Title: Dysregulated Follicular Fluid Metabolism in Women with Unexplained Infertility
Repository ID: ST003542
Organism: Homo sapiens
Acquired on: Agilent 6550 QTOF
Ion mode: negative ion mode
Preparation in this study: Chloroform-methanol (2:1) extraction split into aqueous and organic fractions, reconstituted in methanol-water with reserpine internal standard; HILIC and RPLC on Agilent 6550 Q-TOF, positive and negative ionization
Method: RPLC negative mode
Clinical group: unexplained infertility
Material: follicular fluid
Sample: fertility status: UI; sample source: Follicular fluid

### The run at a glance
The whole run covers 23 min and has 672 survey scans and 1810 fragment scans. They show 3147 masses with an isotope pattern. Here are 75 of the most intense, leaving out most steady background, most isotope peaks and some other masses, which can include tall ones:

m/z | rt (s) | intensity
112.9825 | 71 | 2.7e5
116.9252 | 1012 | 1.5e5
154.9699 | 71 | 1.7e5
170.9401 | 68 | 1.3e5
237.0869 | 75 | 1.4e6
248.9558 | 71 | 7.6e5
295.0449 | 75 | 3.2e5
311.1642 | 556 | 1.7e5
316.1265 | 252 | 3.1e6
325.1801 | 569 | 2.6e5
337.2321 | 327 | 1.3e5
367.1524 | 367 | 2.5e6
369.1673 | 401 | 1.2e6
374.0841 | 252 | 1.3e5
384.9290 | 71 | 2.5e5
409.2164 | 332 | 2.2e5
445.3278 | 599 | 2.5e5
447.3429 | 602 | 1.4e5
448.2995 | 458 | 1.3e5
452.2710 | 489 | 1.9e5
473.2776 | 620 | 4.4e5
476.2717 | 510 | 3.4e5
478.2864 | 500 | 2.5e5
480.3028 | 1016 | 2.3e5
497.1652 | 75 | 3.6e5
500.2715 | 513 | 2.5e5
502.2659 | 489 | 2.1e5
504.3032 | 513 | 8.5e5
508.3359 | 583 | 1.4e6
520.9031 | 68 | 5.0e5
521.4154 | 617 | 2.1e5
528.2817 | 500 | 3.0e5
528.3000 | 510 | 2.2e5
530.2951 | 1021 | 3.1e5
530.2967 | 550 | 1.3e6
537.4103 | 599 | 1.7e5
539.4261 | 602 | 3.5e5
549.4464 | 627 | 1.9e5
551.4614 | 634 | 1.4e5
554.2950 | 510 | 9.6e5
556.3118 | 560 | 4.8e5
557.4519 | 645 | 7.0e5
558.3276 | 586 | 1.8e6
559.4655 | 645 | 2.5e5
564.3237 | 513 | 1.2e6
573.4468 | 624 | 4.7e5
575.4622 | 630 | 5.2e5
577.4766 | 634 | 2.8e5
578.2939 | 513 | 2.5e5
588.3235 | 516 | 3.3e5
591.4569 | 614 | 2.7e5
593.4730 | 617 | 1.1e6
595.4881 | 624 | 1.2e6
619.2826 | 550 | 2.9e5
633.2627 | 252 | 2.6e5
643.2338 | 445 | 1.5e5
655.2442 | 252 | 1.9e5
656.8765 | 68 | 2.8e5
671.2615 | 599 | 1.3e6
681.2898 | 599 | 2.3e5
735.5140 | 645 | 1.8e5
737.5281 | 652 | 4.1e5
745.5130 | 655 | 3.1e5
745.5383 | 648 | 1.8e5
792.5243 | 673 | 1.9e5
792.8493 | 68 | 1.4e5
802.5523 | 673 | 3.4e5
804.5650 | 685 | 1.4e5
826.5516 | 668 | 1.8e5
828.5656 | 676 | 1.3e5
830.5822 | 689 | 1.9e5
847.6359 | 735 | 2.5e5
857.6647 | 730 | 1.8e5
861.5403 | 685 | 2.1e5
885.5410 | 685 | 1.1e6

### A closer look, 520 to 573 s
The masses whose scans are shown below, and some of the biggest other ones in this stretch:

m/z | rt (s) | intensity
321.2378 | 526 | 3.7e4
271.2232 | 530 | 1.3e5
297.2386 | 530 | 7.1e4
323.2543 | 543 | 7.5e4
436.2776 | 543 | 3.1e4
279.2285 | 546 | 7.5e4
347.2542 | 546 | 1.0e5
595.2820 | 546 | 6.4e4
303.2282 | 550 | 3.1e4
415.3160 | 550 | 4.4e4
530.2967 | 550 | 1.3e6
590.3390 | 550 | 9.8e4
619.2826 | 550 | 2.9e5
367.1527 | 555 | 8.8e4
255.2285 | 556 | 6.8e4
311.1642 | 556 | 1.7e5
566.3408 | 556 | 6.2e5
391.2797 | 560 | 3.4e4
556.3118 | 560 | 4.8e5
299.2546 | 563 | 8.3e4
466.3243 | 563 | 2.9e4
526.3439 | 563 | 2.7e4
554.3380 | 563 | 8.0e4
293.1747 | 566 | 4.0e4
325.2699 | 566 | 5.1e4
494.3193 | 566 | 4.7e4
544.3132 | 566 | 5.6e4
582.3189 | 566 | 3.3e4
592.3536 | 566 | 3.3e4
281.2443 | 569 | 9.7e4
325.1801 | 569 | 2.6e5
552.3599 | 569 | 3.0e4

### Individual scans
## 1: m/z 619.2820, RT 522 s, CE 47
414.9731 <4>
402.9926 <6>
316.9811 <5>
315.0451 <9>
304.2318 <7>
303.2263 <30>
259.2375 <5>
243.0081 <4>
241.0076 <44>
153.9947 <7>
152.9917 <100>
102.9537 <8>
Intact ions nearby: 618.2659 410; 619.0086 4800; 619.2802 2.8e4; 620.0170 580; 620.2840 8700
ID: Ion formula probably C29H48O12P-. Much of the strong signal is not assigned to this ion.

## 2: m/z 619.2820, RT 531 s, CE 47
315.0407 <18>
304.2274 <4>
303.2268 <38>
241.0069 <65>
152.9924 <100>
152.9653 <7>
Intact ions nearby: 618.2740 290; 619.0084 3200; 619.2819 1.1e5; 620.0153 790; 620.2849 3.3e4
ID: Composition C29H48O12P-; not identified further. This scan alone may not settle the call.

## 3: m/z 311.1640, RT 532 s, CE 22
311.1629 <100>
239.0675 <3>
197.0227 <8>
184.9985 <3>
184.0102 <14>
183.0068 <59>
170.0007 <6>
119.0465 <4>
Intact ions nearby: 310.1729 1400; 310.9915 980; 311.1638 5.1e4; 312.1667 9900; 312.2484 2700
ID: Ion formula probably C20H23O3-. This scan alone may not settle the call.

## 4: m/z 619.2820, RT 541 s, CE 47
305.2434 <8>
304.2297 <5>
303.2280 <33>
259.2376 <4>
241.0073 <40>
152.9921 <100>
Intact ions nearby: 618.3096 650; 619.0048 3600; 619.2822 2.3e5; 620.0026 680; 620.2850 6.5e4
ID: Composition C29H48O12P-; not identified further. This scan alone may not settle the call. Much of the strong signal is not assigned to this ion.

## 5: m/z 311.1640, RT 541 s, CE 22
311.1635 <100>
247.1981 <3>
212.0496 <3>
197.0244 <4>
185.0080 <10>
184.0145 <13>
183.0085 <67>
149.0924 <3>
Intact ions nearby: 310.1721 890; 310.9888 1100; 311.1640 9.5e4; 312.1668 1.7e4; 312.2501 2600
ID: Ion formula probably C20H23O3-. This scan alone may not settle the call.

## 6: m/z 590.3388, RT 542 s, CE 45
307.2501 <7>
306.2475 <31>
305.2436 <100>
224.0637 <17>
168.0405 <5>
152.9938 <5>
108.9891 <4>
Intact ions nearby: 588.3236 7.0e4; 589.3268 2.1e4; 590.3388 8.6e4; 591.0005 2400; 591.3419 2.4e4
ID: Ion formula probably C29H53NO9P-. This scan alone may not settle the call. Much of the strong signal is not assigned to this ion.

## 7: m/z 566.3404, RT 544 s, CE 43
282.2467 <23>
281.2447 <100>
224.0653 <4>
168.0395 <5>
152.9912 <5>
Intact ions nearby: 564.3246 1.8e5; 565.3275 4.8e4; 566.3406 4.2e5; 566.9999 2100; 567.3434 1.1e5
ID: [M+HCOO]- of LPC 18:1, C26H52NO7P.
Fragment ions: m/z 281.2447 C18H33O2-

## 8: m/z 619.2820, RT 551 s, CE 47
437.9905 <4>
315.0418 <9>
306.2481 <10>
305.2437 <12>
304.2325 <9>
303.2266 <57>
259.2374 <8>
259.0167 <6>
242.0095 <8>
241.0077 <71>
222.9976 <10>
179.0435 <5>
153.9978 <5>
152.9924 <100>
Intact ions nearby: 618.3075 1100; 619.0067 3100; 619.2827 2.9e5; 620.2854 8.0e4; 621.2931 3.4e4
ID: Composition C29H48O12P-; not identified further. This scan alone may not settle the call.

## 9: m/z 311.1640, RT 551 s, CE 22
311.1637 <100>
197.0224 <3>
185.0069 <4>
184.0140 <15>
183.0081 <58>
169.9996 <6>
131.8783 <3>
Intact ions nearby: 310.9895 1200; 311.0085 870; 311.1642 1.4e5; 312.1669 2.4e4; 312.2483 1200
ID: Tentative formulas, best first: C20H23O3-, score 0.76. The first would be C20H24O3 as [M-H]-.

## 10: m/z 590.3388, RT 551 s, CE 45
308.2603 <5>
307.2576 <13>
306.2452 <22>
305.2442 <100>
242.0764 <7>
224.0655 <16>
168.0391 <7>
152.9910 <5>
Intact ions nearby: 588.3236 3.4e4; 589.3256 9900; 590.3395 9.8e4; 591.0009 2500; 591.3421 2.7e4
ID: Ion formula probably C29H53NO9P-. Much of the strong signal is not assigned to this ion.

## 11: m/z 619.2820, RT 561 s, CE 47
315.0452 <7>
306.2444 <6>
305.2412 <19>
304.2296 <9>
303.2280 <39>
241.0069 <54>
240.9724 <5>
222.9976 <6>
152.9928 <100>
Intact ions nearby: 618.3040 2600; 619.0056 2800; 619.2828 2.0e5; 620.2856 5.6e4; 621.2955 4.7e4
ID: Composition C29H48O12P-; not identified further. This scan alone may not settle the call. Much of the strong signal is not assigned to this ion.

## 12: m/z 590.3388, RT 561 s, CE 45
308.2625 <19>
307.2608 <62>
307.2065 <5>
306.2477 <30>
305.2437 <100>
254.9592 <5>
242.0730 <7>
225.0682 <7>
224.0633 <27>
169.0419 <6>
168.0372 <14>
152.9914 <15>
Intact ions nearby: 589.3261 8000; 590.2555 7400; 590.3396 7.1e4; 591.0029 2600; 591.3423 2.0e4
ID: Ion formula probably C29H53NO9P-.

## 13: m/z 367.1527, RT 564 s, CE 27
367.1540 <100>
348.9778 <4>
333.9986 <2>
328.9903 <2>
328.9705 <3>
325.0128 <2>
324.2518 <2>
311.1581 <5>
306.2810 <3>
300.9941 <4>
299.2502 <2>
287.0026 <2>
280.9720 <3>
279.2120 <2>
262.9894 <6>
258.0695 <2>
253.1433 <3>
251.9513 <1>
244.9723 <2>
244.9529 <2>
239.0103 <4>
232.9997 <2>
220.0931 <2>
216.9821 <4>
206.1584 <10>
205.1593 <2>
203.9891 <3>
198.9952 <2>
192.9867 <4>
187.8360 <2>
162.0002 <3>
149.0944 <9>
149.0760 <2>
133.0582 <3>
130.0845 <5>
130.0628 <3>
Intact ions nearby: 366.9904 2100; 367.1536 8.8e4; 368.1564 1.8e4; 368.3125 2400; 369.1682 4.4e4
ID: Ion formula probably C22H23O5-.

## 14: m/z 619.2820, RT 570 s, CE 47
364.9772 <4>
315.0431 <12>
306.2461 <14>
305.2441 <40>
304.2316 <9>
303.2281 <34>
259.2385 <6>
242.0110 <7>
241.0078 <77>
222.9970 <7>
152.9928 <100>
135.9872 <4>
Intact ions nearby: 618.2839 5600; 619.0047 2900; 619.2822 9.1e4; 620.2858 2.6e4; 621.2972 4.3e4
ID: Lipid: LPI 20:4 (C29H49O12P, [M-H]-). Double-bond position and branching are not determined.

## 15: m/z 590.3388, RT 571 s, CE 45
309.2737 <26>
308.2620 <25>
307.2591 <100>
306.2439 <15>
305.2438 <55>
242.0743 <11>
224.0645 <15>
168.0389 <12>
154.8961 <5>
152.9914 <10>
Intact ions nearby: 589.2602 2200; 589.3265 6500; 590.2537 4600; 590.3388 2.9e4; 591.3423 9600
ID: Composition C27H54NNaO9P-; not identified further. This ion alone may not settle the call.
Fragment ions: m/z 152.9914 CH7NaO5P-; m/z 224.0645 C5H16NNaO5P-; m/z 305.2438 C18H34NaO2-; m/z 307.2591 C18H36NaO2-; m/z 309.2737 C18H38NaO2-

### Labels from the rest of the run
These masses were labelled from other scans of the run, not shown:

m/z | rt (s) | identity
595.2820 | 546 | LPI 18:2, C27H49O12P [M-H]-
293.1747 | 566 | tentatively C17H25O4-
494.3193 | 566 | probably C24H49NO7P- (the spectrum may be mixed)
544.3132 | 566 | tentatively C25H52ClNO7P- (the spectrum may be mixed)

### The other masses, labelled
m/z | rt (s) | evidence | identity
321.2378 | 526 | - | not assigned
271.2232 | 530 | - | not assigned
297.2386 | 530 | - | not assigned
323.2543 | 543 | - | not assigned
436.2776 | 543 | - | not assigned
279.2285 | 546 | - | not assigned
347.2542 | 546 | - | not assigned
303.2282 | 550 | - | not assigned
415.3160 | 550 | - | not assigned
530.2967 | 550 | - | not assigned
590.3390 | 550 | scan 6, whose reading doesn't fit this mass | not assigned
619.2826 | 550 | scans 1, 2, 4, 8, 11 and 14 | LPI 20:4, C29H49O12P [M-H]-
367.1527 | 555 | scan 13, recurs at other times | tentatively C22H23O5- (perhaps background, or a peak's tail)
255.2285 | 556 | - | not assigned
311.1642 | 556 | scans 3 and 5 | tentatively C20H23O3-
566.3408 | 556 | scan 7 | LPC 18:1, C26H52NO7P [M+HCOO]-
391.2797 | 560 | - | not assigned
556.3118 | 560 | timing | probably [M+Cl]- of the molecule that gives 566.3408 (LPC 18:1)
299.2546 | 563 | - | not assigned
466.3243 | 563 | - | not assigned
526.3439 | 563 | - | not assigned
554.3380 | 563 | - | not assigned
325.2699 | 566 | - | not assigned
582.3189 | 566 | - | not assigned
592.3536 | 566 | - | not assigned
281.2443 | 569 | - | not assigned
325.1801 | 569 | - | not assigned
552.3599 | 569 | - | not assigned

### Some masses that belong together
- At 556 s, 2 masses probably come from one molecule, LPC 18:1 (C26H52NO7P): 566.3408 [M+HCOO]- and 556.3118 [M+Cl]-.